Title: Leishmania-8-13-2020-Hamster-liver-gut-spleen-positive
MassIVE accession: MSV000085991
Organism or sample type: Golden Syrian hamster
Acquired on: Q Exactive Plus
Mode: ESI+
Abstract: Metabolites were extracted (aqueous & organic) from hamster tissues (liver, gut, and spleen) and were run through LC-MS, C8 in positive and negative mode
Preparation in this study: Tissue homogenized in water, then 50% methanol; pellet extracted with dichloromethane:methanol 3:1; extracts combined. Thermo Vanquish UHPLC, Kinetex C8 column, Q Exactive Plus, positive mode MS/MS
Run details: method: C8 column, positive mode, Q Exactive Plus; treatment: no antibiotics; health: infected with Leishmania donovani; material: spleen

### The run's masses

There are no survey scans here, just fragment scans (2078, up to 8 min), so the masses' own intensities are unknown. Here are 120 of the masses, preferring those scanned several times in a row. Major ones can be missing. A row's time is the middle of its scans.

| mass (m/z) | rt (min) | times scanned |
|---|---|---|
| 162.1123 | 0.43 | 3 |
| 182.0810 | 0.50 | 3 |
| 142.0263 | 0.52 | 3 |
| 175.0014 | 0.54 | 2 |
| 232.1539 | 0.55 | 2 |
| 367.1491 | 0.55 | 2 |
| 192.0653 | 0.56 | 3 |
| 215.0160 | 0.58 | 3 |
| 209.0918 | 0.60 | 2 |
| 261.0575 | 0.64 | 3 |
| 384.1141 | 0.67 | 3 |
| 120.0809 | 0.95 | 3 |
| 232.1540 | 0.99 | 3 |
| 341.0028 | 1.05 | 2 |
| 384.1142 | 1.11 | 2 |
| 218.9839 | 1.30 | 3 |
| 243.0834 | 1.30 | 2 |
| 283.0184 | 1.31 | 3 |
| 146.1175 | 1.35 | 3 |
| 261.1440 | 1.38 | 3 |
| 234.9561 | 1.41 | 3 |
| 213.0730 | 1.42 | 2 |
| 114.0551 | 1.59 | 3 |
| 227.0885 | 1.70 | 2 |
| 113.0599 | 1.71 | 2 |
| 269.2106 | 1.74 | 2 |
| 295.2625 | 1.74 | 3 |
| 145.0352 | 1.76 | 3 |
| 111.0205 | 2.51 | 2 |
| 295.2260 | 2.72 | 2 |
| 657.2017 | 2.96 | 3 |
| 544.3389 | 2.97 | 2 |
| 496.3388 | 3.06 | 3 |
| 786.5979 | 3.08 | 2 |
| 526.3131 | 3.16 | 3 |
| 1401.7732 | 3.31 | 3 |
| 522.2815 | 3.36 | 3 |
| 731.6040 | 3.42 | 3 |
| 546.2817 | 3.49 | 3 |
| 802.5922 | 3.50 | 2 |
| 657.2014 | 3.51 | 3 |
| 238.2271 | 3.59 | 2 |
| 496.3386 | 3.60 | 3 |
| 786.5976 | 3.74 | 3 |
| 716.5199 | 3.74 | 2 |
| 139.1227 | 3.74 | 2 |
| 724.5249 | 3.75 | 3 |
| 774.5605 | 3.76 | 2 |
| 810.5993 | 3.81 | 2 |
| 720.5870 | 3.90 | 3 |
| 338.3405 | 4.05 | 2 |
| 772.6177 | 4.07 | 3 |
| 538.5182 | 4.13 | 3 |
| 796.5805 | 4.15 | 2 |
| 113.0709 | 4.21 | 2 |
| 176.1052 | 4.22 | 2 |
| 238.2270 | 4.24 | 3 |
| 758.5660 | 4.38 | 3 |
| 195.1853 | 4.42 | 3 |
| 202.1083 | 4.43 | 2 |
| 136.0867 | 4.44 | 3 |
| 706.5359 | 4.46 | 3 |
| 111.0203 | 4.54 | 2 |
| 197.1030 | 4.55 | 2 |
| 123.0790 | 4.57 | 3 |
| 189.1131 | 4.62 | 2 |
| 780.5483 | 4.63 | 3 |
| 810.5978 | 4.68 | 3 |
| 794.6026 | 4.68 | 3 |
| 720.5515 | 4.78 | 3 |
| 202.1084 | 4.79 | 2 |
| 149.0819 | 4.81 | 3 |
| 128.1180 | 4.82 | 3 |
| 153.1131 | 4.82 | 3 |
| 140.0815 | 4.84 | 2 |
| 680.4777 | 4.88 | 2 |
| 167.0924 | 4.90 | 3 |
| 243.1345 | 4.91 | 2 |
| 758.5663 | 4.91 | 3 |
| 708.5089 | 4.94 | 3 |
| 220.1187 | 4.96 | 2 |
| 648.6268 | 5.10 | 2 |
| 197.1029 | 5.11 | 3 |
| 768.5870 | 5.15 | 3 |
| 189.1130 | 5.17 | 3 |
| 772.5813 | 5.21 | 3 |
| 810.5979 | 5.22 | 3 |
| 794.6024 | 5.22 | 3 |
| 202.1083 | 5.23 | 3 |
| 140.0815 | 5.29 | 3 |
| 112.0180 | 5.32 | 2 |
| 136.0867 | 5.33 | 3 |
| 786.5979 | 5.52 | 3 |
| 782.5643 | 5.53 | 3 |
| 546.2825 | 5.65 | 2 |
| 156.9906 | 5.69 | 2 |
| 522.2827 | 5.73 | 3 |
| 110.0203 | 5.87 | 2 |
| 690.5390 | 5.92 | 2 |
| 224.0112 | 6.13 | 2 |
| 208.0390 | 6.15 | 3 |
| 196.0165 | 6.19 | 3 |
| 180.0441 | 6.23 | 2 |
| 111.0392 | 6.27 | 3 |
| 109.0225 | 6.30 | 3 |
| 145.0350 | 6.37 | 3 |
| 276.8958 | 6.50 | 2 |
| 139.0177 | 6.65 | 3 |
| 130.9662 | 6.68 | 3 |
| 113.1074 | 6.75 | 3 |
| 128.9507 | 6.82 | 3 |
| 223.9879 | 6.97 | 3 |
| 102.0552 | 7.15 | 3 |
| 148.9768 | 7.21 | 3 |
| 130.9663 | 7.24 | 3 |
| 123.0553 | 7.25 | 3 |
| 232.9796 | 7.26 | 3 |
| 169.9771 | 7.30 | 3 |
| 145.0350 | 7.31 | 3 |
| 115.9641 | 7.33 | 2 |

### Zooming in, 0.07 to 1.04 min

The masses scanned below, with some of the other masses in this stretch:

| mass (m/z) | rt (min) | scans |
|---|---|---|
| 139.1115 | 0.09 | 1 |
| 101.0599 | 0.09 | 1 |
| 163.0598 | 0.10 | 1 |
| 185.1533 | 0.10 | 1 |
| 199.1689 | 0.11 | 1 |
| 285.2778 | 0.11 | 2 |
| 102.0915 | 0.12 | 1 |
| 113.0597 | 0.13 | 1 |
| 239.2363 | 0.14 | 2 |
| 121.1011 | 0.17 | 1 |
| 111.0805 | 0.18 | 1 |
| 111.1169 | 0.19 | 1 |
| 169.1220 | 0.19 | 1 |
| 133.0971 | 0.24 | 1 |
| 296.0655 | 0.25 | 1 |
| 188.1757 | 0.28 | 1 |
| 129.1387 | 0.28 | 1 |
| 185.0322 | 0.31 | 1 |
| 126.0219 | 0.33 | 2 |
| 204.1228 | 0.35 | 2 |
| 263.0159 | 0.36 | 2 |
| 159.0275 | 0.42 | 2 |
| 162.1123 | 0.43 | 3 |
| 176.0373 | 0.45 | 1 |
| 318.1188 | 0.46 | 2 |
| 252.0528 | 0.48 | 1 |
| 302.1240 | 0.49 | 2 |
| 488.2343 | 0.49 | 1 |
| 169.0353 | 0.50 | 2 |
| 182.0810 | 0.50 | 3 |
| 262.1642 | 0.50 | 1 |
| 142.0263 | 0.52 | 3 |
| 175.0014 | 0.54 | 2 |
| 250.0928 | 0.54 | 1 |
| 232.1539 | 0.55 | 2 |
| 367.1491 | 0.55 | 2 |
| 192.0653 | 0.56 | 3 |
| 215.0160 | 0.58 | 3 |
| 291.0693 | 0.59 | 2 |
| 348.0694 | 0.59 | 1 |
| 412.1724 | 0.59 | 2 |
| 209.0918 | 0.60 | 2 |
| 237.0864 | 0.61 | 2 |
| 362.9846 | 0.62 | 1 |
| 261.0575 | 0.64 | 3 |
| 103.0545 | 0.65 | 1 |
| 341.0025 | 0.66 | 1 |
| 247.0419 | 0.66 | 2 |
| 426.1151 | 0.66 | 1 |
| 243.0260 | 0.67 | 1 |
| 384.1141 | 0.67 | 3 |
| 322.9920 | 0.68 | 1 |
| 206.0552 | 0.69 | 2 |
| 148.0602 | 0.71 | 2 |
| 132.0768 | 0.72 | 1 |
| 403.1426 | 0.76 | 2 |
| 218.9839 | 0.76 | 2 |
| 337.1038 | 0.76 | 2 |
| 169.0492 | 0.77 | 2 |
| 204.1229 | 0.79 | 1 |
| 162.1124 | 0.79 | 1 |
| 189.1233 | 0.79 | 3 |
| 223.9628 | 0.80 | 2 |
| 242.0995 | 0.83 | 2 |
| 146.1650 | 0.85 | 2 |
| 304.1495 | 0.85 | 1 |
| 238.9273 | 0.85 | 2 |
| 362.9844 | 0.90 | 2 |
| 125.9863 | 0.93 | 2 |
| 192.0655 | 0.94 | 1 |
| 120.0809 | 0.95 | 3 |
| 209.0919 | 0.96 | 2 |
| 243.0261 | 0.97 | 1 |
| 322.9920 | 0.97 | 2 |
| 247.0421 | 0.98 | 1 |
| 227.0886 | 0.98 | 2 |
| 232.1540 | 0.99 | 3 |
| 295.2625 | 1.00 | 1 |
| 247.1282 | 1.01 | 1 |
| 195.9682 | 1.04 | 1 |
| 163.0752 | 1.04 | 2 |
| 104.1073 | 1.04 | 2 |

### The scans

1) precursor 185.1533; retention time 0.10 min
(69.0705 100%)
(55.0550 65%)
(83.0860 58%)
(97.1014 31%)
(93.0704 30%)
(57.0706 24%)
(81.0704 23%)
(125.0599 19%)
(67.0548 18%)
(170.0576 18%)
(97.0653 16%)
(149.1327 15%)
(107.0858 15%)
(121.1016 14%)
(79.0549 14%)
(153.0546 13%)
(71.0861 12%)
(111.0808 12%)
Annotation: The ion is C11H21O2+. Estimated probability 1.00.
Assigned peaks:
  55.0550: C4H7+ (loss of C7H14O2)
  57.0706: C4H9+ (loss of C7H12O2)
  67.0548: C5H7+ (loss of C6H14O2)
  69.0705: C5H9+ (loss of C6H12O2)
  71.0861: C5H11+ (loss of C6H10O2)
  79.0549: C6H7+
  81.0704: C6H9+ (loss of C5H12O2)
  83.0860: C6H11+ (loss of C5H10O2)
  93.0704: C7H9+
  97.0653: C6H9O+ (loss of C5H12O)
  97.1014: C7H13+ (loss of C4H8O2)
  107.0858: C8H11+
  111.0808: C7H11O+ (loss of C4H10O)
  121.1016: C9H13+
  149.1327: C11H17+ (loss of 2 H2O)

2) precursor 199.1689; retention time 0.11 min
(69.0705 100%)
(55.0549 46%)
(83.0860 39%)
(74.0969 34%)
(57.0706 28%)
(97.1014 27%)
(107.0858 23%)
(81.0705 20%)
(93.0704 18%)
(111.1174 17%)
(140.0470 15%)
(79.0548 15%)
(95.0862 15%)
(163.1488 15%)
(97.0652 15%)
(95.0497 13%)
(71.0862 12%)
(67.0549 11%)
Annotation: The ion is C12H23O2+. Estimated probability 1.00.
Assigned peaks:
  55.0549: C4H7+ (loss of C8H16O2)
  57.0706: C4H9+ (loss of C8H14O2)
  67.0549: C5H7+ (loss of C7H16O2)
  69.0705: C5H9+ (loss of C7H14O2)
  71.0862: C5H11+ (loss of C7H12O2)
  79.0548: C6H7+
  81.0705: C6H9+ (loss of C6H14O2)
  83.0860: C6H11+ (loss of C6H12O2)
  93.0704: C7H9+
  95.0497: C6H7O+
  95.0862: C7H11+ (loss of C5H12O2)
  97.0652: C6H9O+ (loss of C6H14O)
  97.1014: C7H13+ (loss of C5H10O2)
  107.0858: C8H11+
  111.1174: C8H15+ (loss of C4H8O2)
  163.1488: C12H19+ (loss of 2 H2O)

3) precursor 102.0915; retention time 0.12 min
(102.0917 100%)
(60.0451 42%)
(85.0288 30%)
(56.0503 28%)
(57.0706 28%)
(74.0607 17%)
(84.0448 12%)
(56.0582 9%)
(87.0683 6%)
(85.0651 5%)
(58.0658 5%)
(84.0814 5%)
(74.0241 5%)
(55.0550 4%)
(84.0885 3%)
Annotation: The ion is C5H12NO+. Estimated probability 1.00.
Assigned peaks:
  55.0550: C4H7+ (loss of CH5NO)
  56.0503: C3H6N+ (loss of C2H6O)
  57.0706: C4H9+ (loss of CH3NO)
  58.0658: C3H8N+ (loss of C2H4O)
  60.0451: C2H6NO+ (loss of C3H6)
  74.0607: C3H8NO+ (loss of C2H4)
  84.0814: C5H10N+ (loss of H2O)
  85.0651: C5H9O+ (loss of NH3)
  102.0917: C5H12NO+ (precursor)

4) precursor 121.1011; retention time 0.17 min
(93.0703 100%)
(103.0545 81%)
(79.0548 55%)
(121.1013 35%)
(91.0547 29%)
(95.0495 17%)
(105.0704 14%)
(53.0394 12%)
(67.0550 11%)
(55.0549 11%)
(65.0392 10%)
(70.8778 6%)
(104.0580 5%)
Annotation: The ion is C9H13+. Estimated probability 1.00.
Assigned peaks:
  53.0394: C4H5+ (loss of C5H8)
  55.0549: C4H7+ (loss of C5H6)
  65.0392: C5H5+ (loss of C4H8)
  67.0550: C5H7+ (loss of C4H6)
  79.0548: C6H7+ (loss of C3H6)
  91.0547: C7H7+ (loss of C2H6)
  93.0703: C7H9+ (loss of C2H4)
  105.0704: C8H9+ (loss of CH4)
  121.1013: C9H13+ (precursor)

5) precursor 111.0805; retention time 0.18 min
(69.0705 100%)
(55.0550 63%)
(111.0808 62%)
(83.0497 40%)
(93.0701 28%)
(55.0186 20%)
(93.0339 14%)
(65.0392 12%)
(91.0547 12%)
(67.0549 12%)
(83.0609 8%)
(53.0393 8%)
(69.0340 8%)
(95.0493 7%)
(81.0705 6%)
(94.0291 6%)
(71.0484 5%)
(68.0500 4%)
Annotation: The ion is C7H11O+. Estimated probability 1.00.
Assigned peaks:
  53.0393: C4H5+ (loss of C3H6O)
  55.0186: C3H3O+ (loss of C4H8)
  55.0550: C4H7+ (loss of C3H4O)
  65.0392: C5H5+ (loss of C2H6O)
  67.0549: C5H7+ (loss of C2H4O)
  69.0340: C4H5O+ (loss of C3H6)
  69.0705: C5H9+ (loss of C2H2O)
  71.0484: C4H7O+ (loss of C3H4)
  81.0705: C6H9+ (loss of CH2O)
  83.0497: C5H7O+ (loss of C2H4)
  93.0701: C7H9+ (loss of H2O)
  95.0493: C6H7O+ (loss of CH4)
  111.0808: C7H11O+ (precursor)

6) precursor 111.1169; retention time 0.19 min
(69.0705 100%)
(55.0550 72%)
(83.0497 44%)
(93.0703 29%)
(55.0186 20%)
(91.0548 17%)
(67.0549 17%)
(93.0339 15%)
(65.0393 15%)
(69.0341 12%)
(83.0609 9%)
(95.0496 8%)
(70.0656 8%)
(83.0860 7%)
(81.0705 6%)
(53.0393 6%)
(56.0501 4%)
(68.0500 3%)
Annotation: The ion is C8H15+. Estimated probability 0.97.
Assigned peaks:
  53.0393: C4H5+ (loss of C4H10)
  55.0550: C4H7+ (loss of C4H8)
  67.0549: C5H7+ (loss of C3H8)
  69.0705: C5H9+ (loss of C3H6)
  81.0705: C6H9+ (loss of C2H6)
  83.0860: C6H11+ (loss of C2H4)

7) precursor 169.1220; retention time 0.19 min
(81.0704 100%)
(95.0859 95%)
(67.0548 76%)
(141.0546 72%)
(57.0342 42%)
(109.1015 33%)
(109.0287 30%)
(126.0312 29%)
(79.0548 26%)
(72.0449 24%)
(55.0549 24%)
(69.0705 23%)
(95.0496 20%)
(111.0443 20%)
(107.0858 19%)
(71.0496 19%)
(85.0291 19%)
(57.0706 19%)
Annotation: The ion is C10H17O2+. Estimated probability 1.00.
Assigned peaks:
  55.0549: C4H7+ (loss of C6H10O2)
  57.0342: C3H5O+ (loss of C7H12O)
  57.0706: C4H9+ (loss of C6H8O2)
  67.0548: C5H7+ (loss of C5H10O2)
  69.0705: C5H9+ (loss of C5H8O2)
  71.0496: C4H7O+ (loss of C6H10O)
  79.0548: C6H7+ (loss of C4H10O2)
  81.0704: C6H9+ (loss of C4H8O2)
  85.0291: C4H5O2+ (loss of C6H12)
  95.0496: C6H7O+ (loss of C4H10O)
  95.0859: C7H11+ (loss of C3H6O2)
  107.0858: C8H11+ (loss of C2H6O2)
  109.1015: C8H13+ (loss of C2H4O2)
  111.0443: C6H7O2+ (loss of C4H10)

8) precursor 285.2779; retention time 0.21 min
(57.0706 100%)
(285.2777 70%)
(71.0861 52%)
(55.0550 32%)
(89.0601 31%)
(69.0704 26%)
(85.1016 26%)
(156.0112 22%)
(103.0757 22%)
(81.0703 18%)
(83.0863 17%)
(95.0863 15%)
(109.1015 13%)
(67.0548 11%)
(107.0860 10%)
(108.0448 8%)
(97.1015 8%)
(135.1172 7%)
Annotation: [M+H]+ of C18H36O2. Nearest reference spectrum Methyl heptadecanoate, CCCCCCCCCCCCCCCCC(=O)OC; the fit is partial, so an isomer is as likely. Chain isomers are possible.
Assigned peaks:
  57.0706: C4H9+
  67.0548: C5H7+
  69.0704: C5H9+
  71.0861: C5H11+
  81.0703: C6H9+
  83.0863: C6H11+
  95.0863: C7H11+
  103.0757: C5H11O2+ (loss of C13H26)
  285.2777: C18H37O2+ (precursor)

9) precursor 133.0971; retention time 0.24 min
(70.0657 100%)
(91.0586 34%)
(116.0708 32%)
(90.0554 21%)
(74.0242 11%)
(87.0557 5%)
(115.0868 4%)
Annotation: The ion is C5H13N2O2+. Estimated probability 1.00.
Assigned peaks:
  70.0657: C4H8N+ (loss of CH5NO2)
  74.0242: C2H4NO2+ (loss of C3H9N)
  87.0557: C3H7N2O+ (loss of C2H6O)
  90.0554: C3H8NO2+ (loss of C2H5N)
  115.0868: C5H11N2O+ (loss of H2O)
  116.0708: C5H10NO2+ (loss of NH3)

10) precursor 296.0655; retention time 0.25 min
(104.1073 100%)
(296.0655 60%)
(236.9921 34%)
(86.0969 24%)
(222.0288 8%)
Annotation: C8H20NO6P, seen as [M+K]+; assigned to Glycero-3-phosphocholine, C[N+](C)(C)CCOP(=O)([O-])OCC(O)CO. Estimated probability 0.95. Likely class: Glycerophospholipids.
Assigned peaks:
  86.0969: C5H12N+
  104.1073: C5H14NO+ choline
  222.0288: C5H14KNO4P+ (loss of C3H6O2)
  236.9921: C5H11KO6P+ (piece *CCOP(=O)([O-])OCC(O)CO)
  296.0655: C8H20KNO6P+ (precursor)
Structure candidates for C8H20NO6P [M+K]+, most likely first:
  Glycero-3-phosphocholine, C[N+](C)(C)CCOP(=O)([O-])OCC(O)CO: 95%
  other: 5%

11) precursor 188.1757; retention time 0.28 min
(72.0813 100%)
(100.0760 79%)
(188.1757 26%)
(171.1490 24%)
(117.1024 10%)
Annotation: C9H21N3O, seen as [M+H]+. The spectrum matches N1-Acetylspermidine, CC(=O)NCCCNCCCCN (MSI level 2).
Assigned peaks:
  72.0813: C4H10N+ (piece *CCCCN)
  100.0760: C5H10NO+ (piece *CCCNC(C)=O)
  117.1024: C5H13N2O+ (piece *NCCCNC(C)=O)
  171.1490: C9H19N2O+ (loss of NH3)
  188.1757: C9H22N3O+ (precursor)

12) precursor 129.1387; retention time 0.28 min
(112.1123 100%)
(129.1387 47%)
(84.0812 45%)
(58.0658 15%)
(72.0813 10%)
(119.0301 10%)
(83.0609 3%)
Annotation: The ion is C7H17N2+. Estimated probability 1.00. Likely class: Organonitrogen compounds. Possibly formed in the source.
Assigned peaks:
  58.0658: C3H8N+ (loss of C4H9N)
  72.0813: C4H10N+ (loss of C3H7N)
  84.0812: C5H10N+ (loss of C2H7N)
  112.1123: C7H14N+ (loss of NH3)
  129.1387: C7H17N2+ (precursor)

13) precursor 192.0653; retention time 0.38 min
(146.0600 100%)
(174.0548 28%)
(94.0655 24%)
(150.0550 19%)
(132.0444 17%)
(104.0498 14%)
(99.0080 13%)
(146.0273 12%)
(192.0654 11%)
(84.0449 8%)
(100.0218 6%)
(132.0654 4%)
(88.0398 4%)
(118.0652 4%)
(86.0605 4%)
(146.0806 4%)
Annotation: The ion is C10H10NO3+. Estimated probability 1.00.
Assigned peaks:
  84.0449: C4H6NO+ (loss of C6H4O2)
  88.0398: C3H6NO2+ (loss of C7H4O)
  94.0655: C6H8N+ (loss of C4H2O3)
  99.0080: C4H3O3+ (loss of C6H7N)
  104.0498: C7H6N+ (loss of C3H4O3)
  118.0652: C8H8N+ (loss of C2H2O3)
  132.0444: C8H6NO+ (loss of C2H4O2)
  146.0600: C9H8NO+ (loss of CH2O2)
  150.0550: C8H8NO2+ (loss of C2H2O)
  174.0548: C10H8NO2+ (loss of H2O)
  192.0654: C10H10NO3+ (precursor)

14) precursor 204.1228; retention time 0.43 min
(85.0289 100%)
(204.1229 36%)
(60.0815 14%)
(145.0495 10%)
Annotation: The ion is C9H18NO4+. Estimated probability 1.00. Likely class: Carboxylic acids and derivatives.
Assigned peaks:
  60.0815: C3H10N+ (loss of C6H8O4)
  85.0289: C4H5O2+ (loss of C5H13NO2)
  145.0495: C6H9O4+ (loss of C3H9N)
  204.1229: C9H18NO4+ (precursor)

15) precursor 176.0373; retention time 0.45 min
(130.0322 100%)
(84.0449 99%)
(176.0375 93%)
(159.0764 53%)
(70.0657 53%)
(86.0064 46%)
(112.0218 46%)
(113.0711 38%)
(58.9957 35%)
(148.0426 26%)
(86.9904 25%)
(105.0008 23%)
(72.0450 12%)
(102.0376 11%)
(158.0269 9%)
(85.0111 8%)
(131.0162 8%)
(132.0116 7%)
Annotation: The ion is C6H10NO3S+. Estimated probability 0.99.
Assigned peaks:
  58.9957: C2H3S+ (loss of C4H7NO3)
  70.0657: C4H8N+ (loss of C2H2O3S)
  72.0450: C3H6NO+ (loss of C3H4O2S)
  84.0449: C4H6NO+ (loss of C2H4O2S)
  85.0111: C4H5S+ (loss of C2H5NO3)
  86.0064: C3H4NS+ (loss of C3H6O3)
  86.9904: C3H3OS+ (loss of C3H7NO2)
  102.0376: C4H8NS+ (loss of C2H2O3)
  105.0008: C3H5O2S+ (loss of C3H5NO)
  112.0218: C5H6NS+ (loss of CH2O2 + H2O)
  130.0322: C5H8NOS+ (loss of CH2O2)
  131.0162: C5H7O2S+ (loss of CH3NO)
  132.0116: C4H6NO2S+ (loss of C2H4O)
  148.0426: C5H10NO2S+ (loss of CO)
  158.0269: C6H8NO2S+ (loss of H2O)
  176.0375: C6H10NO3S+ (precursor)
Structure candidates, most likely first:
  2-acetyl-1,3-thiazolidine-4-carboxylic acid, CC(=O)C1NC(C(=O)O)CS1 as [M+H]+: 13%
  Lactoylcysteine, CC(O)C(=O)NC(CS)C(=O)O as [M+H-H2O]+: 3%
  other: 84%

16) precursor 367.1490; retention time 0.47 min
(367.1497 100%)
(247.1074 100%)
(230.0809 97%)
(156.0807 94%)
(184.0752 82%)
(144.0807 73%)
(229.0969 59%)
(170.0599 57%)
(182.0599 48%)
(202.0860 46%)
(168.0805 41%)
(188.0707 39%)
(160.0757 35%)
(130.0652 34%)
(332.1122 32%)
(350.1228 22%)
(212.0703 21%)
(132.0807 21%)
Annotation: C17H23N2O7+ fits the precursor's mass; [M+H]+ of C17H22N2O7. Structure not assigned.
Assigned peaks:
  130.0652: C9H8N+
  132.0807: C9H10N+
  144.0807: C10H10N+
  156.0807: C11H10N+
  160.0757: C10H10NO+
  168.0805: C12H10N+ (loss of C5H13NO7)
  170.0599: C11H8NO+ (loss of C6H15NO6)
  182.0599: C12H8NO+
  184.0752: C12H10NO+ (loss of C5H13NO6)
  188.0707: C11H10NO2+ (loss of C6H13NO5)
  202.0860: C12H12NO2+ (loss of C5H11NO5)
  229.0969: C13H13N2O2+ (loss of C4H10O5)
  230.0809: C13H12NO3+ (loss of C4H11NO4)
  247.1074: C13H15N2O3+ (loss of C4H8O4)
  332.1122: C17H18NO6+ (loss of H2O + NH3)
  350.1228: C17H20NO7+ (loss of NH3)
  367.1497: C17H23N2O7+ (precursor)

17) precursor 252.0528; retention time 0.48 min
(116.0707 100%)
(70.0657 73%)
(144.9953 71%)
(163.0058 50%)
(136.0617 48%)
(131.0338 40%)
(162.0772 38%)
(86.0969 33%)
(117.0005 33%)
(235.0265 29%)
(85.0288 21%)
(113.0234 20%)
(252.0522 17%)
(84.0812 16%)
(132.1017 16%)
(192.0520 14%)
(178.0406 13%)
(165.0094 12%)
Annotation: Best ion formula, uncertain: C8H14NO6S+. Estimated probability 0.54.
Assigned peaks:
  70.0657: C4H8N+ (loss of C4H6O6S)
  84.0812: C5H10N+ (loss of C3H4O6S)
  85.0288: C4H5O2+ (loss of C4H9NO4S)
  86.0969: C5H12N+ (loss of C3H2O6S)
  113.0234: C5H5O3+ (loss of C3H9NO3S)
  116.0707: C5H10NO2+ (loss of C3H4O4S)
  117.0005: C4H5O2S+ (loss of C4H9NO4)
  131.0338: C5H7O4+ (loss of C3H7NO2S)
  132.1017: C6H14NO2+ (loss of C2O4S)
  136.0617: C4H10NO4+ (loss of C4H4O2S)
  144.9953: C5H5O3S+ (loss of C3H9NO3)
  162.0772: C6H12NO4+ (loss of C2H2O2S)
  163.0058: C5H7O4S+ (loss of C3H7NO2)
  235.0265: C8H11O6S+ (loss of NH3)
  252.0522: C8H14NO6S+ (precursor)

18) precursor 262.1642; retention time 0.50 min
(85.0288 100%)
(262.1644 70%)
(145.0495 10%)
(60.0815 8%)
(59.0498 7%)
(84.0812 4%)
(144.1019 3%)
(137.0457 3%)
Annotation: Lipid: CAR 5:0;O (C12H23NO5, [M+H]+).
Assigned peaks:
  59.0498: C3H7O+
  60.0815: C3H10N+
  85.0288: C4H5O2+ (loss of C8H19NO3)
  145.0495: C6H9O4+ (loss of C6H15NO)
  262.1644: C12H24NO5+ (precursor)

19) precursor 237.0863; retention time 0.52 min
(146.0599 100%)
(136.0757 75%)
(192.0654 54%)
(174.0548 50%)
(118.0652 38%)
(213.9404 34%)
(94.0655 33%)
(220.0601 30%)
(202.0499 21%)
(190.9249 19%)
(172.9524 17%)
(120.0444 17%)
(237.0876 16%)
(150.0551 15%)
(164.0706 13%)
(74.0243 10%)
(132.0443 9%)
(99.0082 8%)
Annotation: C11H12N2O4, [M+H]+: Formylkynurenine or an isomer (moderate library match). NC(CC(=O)c1ccccc1NC=O)C(=O)O.
Assigned peaks:
  74.0243: C2H4NO2+ (loss of C9H9NO2)
  94.0655: C6H8N+ (loss of C5H5NO4)
  99.0082: C4H3O3+ (loss of C7H10N2O)
  118.0652: C8H8N+ (loss of C3H5NO4)
  120.0444: C7H6NO+ (loss of C4H7NO3)
  132.0443: C8H6NO+ (loss of C3H7NO3)
  136.0757: C8H10NO+ (loss of C3H3NO3)
  146.0599: C9H8NO+ (loss of C2H5NO3)
  150.0551: C8H8NO2+ (loss of C3H5NO2)
  164.0706: C9H10NO2+ (loss of C2H3NO2)
  174.0548: C10H8NO2+ (loss of CH5NO2)
  192.0654: C10H10NO3+ (loss of CH3NO)
  202.0499: C11H8NO3+ (loss of H2O + NH3)
  220.0601: C11H10NO4+ (loss of NH3)
  237.0876: C11H13N2O4+ (precursor)

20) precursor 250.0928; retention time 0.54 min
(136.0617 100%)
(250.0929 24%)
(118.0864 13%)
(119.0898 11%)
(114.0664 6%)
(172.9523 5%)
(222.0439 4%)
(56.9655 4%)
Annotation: The ion is C10H12N5O3+. Possibly formed in the source. Estimated probability 0.97.
Assigned peaks:
  114.0664: C4H8N3O+ (loss of C6H4N2O2)
  136.0617: C5H6N5+ (loss of C5H6O3)
  250.0929: C10H12N5O3+ (precursor)

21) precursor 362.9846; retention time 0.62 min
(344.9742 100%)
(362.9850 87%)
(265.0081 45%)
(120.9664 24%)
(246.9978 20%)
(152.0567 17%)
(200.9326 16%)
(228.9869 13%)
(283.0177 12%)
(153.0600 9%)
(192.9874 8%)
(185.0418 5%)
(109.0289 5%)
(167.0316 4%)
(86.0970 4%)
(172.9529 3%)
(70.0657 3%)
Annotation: C6H14NaO12P2+; most likely C6H14O12P2 as [M+Na]+. No structure assigned. Estimated probability 0.98.
Assigned peaks:
  109.0289: C6H5O2+
  185.0418: C6H10NaO5+ (loss of H4O7P2)
  192.9874: C3H7NaO6P+ (loss of C3H7O6P)
  200.9326: H4NaO7P2+ (loss of C6H10O5)
  228.9869: CH11O9P2+ (loss of C5H3NaO3)
  265.0081: C6H11NaO8P+ (loss of H3PO4)
  344.9742: C6H12NaO11P2+ (loss of H2O)
  362.9850: C6H14NaO12P2+ (precursor)
Structure candidates for C6H14O12P2 [M+Na]+, most likely first:
  1,6-di-O-phosphono-fructose, O=C(COP(=O)(O)O)C(O)C(O)C(O)COP(=O)(O)O: 48%
  Fosfructose, O=P(O)(O)OCC1OC(O)(COP(=O)(O)O)C(O)C1O: 13%
  O=C(COP(=O)(O)O)C(O)C(O)C(CO)OP(=O)(O)O: 5%
  O=C(CO)C(OP(=O)(O)O)C(O)C(O)COP(=O)(O)O: 4%
  other: 30%

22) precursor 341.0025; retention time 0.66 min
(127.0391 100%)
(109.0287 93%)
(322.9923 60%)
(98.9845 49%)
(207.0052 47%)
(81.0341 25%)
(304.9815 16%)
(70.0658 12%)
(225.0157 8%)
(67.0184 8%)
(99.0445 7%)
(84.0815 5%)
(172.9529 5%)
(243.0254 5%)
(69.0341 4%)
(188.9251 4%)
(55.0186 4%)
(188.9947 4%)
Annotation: Elutes with scan 21, and together they fit one molecule, C6H14O12P2, as [M+Na]+ there and [M+H]+ here. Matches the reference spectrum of Fosfructose. Formula C6H14O12P2, ion [M+H]+, structure OC1C(O)C(COP(=O)(O)O)OC1(O)COP(=O)(O)O. Stereochemistry is not determined.
Assigned peaks:
  55.0186: C3H3O+
  67.0184: C4H3O+
  69.0341: C4H5O+
  81.0341: C5H5O+
  98.9845: H4O4P+
  99.0445: C5H7O2+
  109.0287: C6H5O2+
  127.0391: C6H7O3+
  304.9815: C6H11O10P2+ (loss of 2 H2O)
  322.9923: C6H13O11P2+ (loss of H2O)

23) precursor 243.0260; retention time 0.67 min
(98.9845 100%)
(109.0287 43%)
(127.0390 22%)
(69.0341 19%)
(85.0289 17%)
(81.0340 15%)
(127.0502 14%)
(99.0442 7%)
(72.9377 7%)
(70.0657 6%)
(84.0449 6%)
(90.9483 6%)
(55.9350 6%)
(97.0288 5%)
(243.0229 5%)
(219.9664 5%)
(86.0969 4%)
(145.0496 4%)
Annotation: The ion is C6H12O8P+. Estimated probability 1.00.
Assigned peaks:
  69.0341: C4H5O+ (loss of C2H7O7P)
  81.0340: C5H5O+
  85.0289: C4H5O2+ (loss of C2H7O6P)
  97.0288: C5H5O2+
  98.9845: H4O4P+ (loss of C6H8O4)
  99.0442: C5H7O2+ (loss of CH5O6P)
  109.0287: C6H5O2+
  127.0390: C6H7O3+
  145.0496: C6H9O4+ (loss of H3PO4)

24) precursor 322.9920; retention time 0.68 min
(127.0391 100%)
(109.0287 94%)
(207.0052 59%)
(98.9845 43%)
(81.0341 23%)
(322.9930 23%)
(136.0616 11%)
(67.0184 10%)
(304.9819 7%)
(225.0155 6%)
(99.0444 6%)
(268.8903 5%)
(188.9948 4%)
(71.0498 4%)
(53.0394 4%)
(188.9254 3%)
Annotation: Elutes with scan 22, and the two masses fit one molecule, C6H14O12P2, as [M+H]+ there and [M+H-H2O]+ here. That would make the ion C6H13O11P2+.
Assigned peaks:
  67.0184: C4H3O+
  81.0341: C5H5O+
  98.9845: H4O4P+
  99.0444: C5H7O2+
  109.0287: C6H5O2+
  127.0391: C6H7O3+
  225.0155: C6H10O7P+ (loss of H3PO4)
  304.9819: C6H11O10P2+ (loss of H2O)
  322.9930: C6H13O11P2+ (precursor)

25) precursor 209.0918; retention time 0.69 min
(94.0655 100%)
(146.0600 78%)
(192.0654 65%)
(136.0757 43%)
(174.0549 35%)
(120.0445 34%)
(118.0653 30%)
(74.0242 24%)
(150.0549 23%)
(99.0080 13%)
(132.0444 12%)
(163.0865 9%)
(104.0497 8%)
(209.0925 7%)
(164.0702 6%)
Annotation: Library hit: Kynurenine; C10H12N2O3; [M+H]+; Nc1ccccc1C(=O)CC(N)C(=O)O.
Assigned peaks:
  74.0242: C2H4NO2+ (loss of C8H9NO)
  94.0655: C6H8N+ (piece *c1ccccc1N)
  99.0080: C4H3O3+ (loss of C6H10N2)
  104.0497: C7H6N+ (loss of C3H7NO3)
  118.0653: C8H8N+ (loss of C2H5NO3)
  120.0445: C7H6NO+ (piece *C(=O)c1ccccc1N)
  132.0444: C8H6NO+ (loss of C2H7NO2)
  136.0757: C8H10NO+ (piece *CC(=O)c1ccccc1N)
  146.0600: C9H8NO+ (loss of CH5NO2)
  150.0549: C8H8NO2+ (loss of C2H5NO)
  163.0865: C9H11N2O+ (loss of CH2O2)
  164.0702: C9H10NO2+ (loss of CH3NO)
  174.0549: C10H8NO2+ (loss of H2O + NH3)
  192.0654: C10H10NO3+ (loss of NH3)
  209.0925: C10H13N2O3+ (precursor)

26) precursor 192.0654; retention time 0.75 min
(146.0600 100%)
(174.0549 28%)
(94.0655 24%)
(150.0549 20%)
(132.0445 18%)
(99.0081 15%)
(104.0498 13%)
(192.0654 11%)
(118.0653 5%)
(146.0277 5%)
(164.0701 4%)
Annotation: Comes out with scan 25, and together they fit one molecule, C10H12N2O3, as [M+H]+ there and [M+H-NH3]+ here. That would make the ion C10H10NO3+.
Assigned peaks:
  94.0655: C6H8N+ (loss of C4H2O3)
  99.0081: C4H3O3+ (loss of C6H7N)
  104.0498: C7H6N+ (loss of C3H4O3)
  118.0653: C8H8N+ (loss of C2H2O3)
  132.0445: C8H6NO+ (loss of C2H4O2)
  146.0600: C9H8NO+ (loss of CH2O2)
  150.0549: C8H8NO2+ (loss of C2H2O)
  174.0549: C10H8NO2+ (loss of H2O)
  192.0654: C10H10NO3+ (precursor)

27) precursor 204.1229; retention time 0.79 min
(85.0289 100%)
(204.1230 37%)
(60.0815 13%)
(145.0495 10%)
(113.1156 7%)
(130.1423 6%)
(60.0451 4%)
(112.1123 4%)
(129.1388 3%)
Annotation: The ion is C9H18NO4+. Estimated probability 1.00.
Assigned peaks:
  60.0451: C2H6NO+ (loss of C7H12O3)
  60.0815: C3H10N+ (loss of C6H8O4)
  85.0289: C4H5O2+ (loss of C5H13NO2)
  112.1123: C7H14N+ (loss of C2H4O4)
  145.0495: C6H9O4+ (loss of C3H9N)
  204.1230: C9H18NO4+ (precursor)

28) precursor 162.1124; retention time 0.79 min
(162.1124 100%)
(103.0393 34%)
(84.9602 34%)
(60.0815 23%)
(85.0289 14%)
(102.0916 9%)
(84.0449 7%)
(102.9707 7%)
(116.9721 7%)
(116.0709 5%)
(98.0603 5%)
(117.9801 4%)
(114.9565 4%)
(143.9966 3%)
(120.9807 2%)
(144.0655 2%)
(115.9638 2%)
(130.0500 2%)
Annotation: The ion is C7H16NO3+. Estimated probability 1.00.
Assigned peaks:
  60.0815: C3H10N+ (loss of C4H6O3)
  84.0449: C4H6NO+
  85.0289: C4H5O2+
  98.0603: C5H8NO+
  102.0916: C5H12NO+ (loss of C2H4O2)
  103.0393: C4H7O3+ (loss of C3H9N)
  116.0709: C5H10NO2+ (loss of C2H6O)
  162.1124: C7H16NO3+ (precursor)

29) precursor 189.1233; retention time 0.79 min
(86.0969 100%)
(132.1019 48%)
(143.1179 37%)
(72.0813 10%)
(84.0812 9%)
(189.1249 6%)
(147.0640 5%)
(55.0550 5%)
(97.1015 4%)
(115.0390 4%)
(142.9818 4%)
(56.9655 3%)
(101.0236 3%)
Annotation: C8H17N2O3+; most likely C8H16N2O3 as [M+H]+. No structure assigned. Estimated probability 0.93.
Assigned peaks:
  55.0550: C4H7+ (loss of C4H10N2O3)
  72.0813: C4H10N+ (loss of C4H7NO3)
  84.0812: C5H10N+ (loss of C3H7NO3)
  86.0969: C5H12N+ (loss of C3H5NO3)
  132.1019: C6H14NO2+ (loss of C2H3NO)
  143.1179: C7H15N2O+ (loss of CH2O2)
  189.1249: C8H17N2O3+ (precursor)
Structure candidates for C8H16N2O3 [M+H]+, most likely first:
  Gly-Ile, CCC(C)C(NC(=O)CN)C(=O)O: 15%
  Gly-Leu, CC(C)CC(NC(=O)CN)C(=O)O: 12%
  other: 73%

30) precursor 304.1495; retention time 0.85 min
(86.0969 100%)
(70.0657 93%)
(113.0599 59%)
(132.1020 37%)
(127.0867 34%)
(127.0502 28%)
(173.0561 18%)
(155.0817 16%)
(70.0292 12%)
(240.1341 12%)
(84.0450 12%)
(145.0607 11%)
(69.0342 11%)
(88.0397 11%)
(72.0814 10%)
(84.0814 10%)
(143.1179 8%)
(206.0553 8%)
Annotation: C12H22N3O6+; most likely C12H21N3O6 as [M+H]+. No structure assigned. Estimated probability 0.96.
Assigned peaks:
  69.0342: C4H5O+
  70.0292: C3H4NO+
  70.0657: C4H8N+
  72.0814: C4H10N+
  84.0450: C4H6NO+
  84.0814: C5H10N+
  86.0969: C5H12N+
  88.0397: C3H6NO2+
  113.0599: C6H9O2+ (loss of C6H13N3O4)
  127.0502: C5H7N2O2+ (loss of C7H15NO4)
  127.0867: C6H11N2O+ (loss of C6H11NO5)
  132.1020: C6H14NO2+ (loss of C6H8N2O4)
  143.1179: C7H15N2O+ (loss of C5H7NO5)
  145.0607: C5H9N2O3+ (loss of C7H13NO3)
  155.0817: C7H11N2O2+ (loss of C5H11NO4)
  173.0561: C6H9N2O4+ (loss of C6H13NO2)
  240.1341: C11H18N3O3+ (loss of CH2O2 + H2O)
Structure candidates for C12H21N3O6 [M+H]+, most likely first:
  Gly-Asp-Ile, CCC(C)C(NC(=O)C(CC(=O)O)NC(=O)CN)C(=O)O: 8%
  Gly-Asp-Leu, CC(C)CC(NC(=O)C(CC(=O)O)NC(=O)CN)C(=O)O: 5%
  other: 87%

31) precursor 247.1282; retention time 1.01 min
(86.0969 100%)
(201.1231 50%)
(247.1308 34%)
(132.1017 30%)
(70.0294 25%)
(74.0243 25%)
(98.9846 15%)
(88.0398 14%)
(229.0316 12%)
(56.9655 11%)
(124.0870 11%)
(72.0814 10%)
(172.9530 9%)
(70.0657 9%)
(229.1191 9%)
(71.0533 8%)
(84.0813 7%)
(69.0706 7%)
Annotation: C10H19N2O5+; most likely C10H18N2O5 as [M+H]+. No structure assigned. Estimated probability 0.92.
Assigned peaks:
  69.0706: C5H9+ (loss of C5H10N2O5)
  70.0294: C3H4NO+ (loss of C7H15NO4)
  70.0657: C4H8N+ (loss of C6H11NO5)
  72.0814: C4H10N+ (loss of C6H9NO5)
  74.0243: C2H4NO2+ (loss of C8H15NO3)
  84.0813: C5H10N+ (loss of C5H9NO5)
  86.0969: C5H12N+ (loss of C5H7NO5)
  88.0398: C3H6NO2+ (loss of C7H13NO3)
  132.1017: C6H14NO2+ (loss of C4H5NO3)
  201.1231: C9H17N2O3+ (loss of CH2O2)
  229.1191: C10H17N2O4+ (loss of H2O)
  247.1308: C10H19N2O5+ (precursor)
Structure candidates for C10H18N2O5 [M+H]+, most likely first:
  beta-Aspartylleucine, CC(C)CC(NC(=O)CC(N)C(=O)O)C(=O)O: 43%
  Asp-Ile, CCC(C)C(NC(=O)C(N)CC(=O)O)C(=O)O: 3%
  other: 54%

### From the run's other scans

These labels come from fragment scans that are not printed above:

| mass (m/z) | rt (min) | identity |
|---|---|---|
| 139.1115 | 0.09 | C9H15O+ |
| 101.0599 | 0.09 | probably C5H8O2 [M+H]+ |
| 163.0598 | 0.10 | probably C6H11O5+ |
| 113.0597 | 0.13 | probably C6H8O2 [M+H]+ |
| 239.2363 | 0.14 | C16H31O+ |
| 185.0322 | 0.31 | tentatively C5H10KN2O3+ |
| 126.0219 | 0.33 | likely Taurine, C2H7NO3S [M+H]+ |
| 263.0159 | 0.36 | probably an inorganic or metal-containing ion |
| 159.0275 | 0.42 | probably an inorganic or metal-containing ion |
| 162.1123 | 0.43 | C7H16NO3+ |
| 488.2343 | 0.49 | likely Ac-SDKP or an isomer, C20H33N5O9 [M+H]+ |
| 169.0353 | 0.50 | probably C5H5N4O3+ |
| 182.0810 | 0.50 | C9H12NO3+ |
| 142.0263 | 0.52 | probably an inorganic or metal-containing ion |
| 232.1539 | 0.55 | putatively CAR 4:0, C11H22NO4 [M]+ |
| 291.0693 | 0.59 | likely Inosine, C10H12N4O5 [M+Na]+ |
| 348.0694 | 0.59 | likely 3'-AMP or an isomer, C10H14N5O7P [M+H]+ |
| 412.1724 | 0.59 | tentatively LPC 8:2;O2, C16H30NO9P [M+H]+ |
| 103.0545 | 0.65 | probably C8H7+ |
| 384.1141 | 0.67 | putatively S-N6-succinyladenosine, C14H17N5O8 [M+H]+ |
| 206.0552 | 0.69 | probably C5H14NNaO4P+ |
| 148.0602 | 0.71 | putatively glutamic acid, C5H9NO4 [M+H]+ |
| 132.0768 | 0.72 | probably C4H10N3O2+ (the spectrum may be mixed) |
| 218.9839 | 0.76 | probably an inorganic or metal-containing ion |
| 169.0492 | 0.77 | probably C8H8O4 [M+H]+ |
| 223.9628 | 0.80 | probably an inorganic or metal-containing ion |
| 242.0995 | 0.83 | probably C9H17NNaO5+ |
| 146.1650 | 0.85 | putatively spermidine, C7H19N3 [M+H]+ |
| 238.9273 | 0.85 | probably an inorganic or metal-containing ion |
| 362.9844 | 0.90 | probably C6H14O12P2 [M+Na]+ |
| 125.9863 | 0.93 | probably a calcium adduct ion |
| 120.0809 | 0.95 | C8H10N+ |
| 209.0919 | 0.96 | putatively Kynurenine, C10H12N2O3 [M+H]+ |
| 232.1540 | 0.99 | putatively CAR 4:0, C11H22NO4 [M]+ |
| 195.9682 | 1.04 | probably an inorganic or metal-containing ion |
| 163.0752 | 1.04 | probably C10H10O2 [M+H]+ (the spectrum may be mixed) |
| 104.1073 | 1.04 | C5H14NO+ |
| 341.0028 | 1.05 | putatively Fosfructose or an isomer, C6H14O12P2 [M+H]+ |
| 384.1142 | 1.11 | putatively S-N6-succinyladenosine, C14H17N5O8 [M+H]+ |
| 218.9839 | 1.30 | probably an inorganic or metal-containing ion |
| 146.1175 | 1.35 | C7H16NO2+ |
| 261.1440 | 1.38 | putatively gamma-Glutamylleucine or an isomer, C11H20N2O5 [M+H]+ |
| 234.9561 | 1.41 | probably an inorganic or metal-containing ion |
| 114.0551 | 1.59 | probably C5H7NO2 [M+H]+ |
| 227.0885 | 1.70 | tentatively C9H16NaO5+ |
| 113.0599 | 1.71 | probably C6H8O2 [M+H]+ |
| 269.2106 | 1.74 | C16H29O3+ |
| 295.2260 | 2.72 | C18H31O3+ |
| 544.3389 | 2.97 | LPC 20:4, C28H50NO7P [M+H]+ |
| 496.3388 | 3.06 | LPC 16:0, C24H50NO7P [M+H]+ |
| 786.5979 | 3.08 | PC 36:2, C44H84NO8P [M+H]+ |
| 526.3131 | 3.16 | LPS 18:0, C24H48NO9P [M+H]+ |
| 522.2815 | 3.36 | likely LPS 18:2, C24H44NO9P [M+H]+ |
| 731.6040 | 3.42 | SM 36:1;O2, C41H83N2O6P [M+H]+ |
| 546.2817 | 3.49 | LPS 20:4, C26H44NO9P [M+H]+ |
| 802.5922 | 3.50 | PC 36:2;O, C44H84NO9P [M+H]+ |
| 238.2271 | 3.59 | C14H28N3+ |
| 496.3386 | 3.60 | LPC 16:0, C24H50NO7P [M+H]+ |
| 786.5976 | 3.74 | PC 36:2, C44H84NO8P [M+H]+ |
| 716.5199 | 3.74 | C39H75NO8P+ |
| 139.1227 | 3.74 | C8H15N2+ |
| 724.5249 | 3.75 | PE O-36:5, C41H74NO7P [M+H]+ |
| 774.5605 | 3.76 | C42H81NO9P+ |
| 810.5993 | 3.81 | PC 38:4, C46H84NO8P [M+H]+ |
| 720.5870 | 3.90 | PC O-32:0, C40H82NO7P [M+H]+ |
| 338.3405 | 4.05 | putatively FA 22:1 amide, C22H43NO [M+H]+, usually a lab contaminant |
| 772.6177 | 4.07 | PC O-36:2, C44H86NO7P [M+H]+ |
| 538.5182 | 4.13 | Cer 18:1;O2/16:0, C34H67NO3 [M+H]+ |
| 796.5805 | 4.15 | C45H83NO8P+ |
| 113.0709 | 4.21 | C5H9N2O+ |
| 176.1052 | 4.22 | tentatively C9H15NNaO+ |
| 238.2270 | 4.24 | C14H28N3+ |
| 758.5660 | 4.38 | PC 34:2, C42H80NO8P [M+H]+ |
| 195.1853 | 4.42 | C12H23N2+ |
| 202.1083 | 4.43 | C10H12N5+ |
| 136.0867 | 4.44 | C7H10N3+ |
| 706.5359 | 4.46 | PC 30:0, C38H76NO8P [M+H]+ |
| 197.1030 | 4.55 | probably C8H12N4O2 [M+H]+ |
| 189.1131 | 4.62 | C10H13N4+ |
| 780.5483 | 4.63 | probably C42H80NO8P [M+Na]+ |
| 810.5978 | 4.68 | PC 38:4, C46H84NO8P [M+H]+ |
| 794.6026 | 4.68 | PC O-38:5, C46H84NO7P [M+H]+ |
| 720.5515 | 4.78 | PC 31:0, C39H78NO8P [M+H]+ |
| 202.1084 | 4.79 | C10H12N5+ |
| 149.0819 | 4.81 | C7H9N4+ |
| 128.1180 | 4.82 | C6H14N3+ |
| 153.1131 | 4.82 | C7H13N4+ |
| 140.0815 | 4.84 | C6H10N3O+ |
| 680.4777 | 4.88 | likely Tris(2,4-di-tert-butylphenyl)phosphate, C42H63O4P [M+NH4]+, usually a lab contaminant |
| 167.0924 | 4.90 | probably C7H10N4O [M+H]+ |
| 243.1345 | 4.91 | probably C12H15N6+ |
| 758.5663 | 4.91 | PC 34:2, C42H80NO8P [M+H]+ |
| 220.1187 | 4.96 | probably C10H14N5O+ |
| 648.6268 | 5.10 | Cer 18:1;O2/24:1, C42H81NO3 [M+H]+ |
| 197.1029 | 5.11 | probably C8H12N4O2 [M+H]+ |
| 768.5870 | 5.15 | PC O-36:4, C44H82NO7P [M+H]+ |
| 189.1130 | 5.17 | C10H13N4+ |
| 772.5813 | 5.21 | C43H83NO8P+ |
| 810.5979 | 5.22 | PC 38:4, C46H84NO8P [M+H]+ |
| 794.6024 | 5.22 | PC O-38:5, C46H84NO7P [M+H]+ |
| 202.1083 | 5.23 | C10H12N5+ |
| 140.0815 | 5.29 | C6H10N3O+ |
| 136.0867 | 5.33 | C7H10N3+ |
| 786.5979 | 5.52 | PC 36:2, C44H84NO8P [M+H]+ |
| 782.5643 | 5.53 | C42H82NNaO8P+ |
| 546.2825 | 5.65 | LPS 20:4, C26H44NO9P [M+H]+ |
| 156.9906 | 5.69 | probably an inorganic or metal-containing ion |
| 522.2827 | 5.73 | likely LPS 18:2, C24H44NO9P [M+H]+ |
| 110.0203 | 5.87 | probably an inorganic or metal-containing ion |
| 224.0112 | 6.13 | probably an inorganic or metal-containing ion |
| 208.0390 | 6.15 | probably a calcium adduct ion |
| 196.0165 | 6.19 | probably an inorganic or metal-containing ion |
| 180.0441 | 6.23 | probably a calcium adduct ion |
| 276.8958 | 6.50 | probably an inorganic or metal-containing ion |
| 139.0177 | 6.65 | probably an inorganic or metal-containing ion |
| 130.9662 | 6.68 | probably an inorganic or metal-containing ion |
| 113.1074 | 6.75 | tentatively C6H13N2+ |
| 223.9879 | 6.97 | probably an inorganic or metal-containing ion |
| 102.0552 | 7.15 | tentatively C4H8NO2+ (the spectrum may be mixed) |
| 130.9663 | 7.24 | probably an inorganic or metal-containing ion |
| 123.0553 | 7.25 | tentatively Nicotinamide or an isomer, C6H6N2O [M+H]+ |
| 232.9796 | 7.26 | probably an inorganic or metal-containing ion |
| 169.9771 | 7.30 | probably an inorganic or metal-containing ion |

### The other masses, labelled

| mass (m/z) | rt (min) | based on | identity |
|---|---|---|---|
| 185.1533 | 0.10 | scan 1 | C11H21O2+ |
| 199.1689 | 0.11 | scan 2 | C12H23O2+ |
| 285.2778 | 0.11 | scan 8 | tentatively Methyl heptadecanoate or an isomer, C18H36O2 [M+H]+, often an added standard |
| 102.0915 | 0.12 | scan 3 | C5H12NO+ |
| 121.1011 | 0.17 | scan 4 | C9H13+ |
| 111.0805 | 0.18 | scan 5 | C7H11O+ |
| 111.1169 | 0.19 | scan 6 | C8H15+ |
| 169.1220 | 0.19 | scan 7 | C10H17O2+ |
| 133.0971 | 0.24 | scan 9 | C5H13N2O2+ |
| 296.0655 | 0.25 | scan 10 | Glycero-3-phosphocholine, C8H20NO6P [M+K]+ |
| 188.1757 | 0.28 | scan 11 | putatively N1-Acetylspermidine, C9H21N3O [M+H]+ |
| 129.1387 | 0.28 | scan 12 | C7H17N2+ |
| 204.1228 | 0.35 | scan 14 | C9H18NO4+ |
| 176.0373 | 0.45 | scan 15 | C6H10NO3S+ |
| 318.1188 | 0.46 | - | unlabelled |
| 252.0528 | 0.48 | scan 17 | tentatively C8H14NO6S+ |
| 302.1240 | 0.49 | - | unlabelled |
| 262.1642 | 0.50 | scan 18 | CAR 5:0;O, C12H23NO5 [M+H]+ |
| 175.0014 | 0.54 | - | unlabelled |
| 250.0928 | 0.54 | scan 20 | probably C10H12N5O3+ |
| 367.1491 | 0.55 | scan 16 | probably C17H22N2O7 [M+H]+ |
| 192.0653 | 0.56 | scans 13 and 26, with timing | probably [M+H-NH3]+ of the molecule that gives 209.0918 (putatively Kynurenine) |
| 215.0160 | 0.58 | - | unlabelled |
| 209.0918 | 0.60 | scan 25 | putatively Kynurenine, C10H12N2O3 [M+H]+ |
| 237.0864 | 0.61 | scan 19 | tentatively Formylkynurenine or an isomer, C11H12N2O4 [M+H]+ |
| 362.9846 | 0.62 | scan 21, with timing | probably [M+Na]+ of the molecule that gives 341.0025 (putatively Fosfructose or an isomer) |
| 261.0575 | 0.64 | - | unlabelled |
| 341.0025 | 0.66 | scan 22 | putatively Fosfructose or an isomer, C6H14O12P2 [M+H]+ |
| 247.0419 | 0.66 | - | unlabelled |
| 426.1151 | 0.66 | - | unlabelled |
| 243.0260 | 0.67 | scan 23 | C6H12O8P+ |
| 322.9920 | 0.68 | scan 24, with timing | probably [M+H-H2O]+ of the molecule that gives 341.0025 (putatively Fosfructose or an isomer) |
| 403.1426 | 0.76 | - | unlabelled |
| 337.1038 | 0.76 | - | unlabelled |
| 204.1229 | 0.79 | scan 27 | C9H18NO4+ |
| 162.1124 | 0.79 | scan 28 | C7H16NO3+ |
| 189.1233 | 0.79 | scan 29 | probably C8H16N2O3 [M+H]+ |
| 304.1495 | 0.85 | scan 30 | probably C12H21N3O6 [M+H]+ |
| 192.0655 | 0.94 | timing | probably [M+H-NH3]+ of the molecule that gives 209.0919 (putatively Kynurenine) |
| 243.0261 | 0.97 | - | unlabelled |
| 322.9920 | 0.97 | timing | probably [M+H-H2O]+ of the molecule that gives 341.0028 (putatively Fosfructose or an isomer) |
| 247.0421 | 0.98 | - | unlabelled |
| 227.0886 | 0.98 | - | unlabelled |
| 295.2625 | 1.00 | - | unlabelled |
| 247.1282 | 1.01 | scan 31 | probably C10H18N2O5 [M+H]+ |
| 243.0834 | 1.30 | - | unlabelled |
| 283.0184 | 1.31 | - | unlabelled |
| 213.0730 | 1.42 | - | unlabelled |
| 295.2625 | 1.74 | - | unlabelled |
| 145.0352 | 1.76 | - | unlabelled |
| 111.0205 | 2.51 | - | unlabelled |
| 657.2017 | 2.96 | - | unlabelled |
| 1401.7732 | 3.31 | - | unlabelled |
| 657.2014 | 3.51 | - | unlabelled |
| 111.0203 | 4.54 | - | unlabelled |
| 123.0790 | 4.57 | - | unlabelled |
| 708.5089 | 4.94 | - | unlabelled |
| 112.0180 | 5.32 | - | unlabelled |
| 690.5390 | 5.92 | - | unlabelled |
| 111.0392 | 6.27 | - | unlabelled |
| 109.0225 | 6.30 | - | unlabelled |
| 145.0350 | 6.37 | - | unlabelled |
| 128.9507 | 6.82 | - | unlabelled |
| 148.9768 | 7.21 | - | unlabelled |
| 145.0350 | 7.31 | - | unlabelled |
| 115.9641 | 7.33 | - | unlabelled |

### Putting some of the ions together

- At 0.60 min, 2 masses probably come from one molecule, putatively Kynurenine (C10H12N2O3): 209.0918 [M+H]+ and 192.0653 [M+H-NH3]+.
- At 0.66 min, 3 masses probably come from one molecule, putatively Fosfructose or an isomer (C6H14O12P2): 341.0025 [M+H]+, 362.9846 [M+Na]+ and 322.9920 [M+H-H2O]+.
- At 0.96 min, 2 masses probably come from one molecule, putatively Kynurenine (C10H12N2O3): 209.0919 [M+H]+ and 192.0655 [M+H-NH3]+.
- At 1.05 min, 2 masses probably come from one molecule, putatively Fosfructose or an isomer (C6H14O12P2): 341.0028 [M+H]+ and 322.9920 [M+H-H2O]+.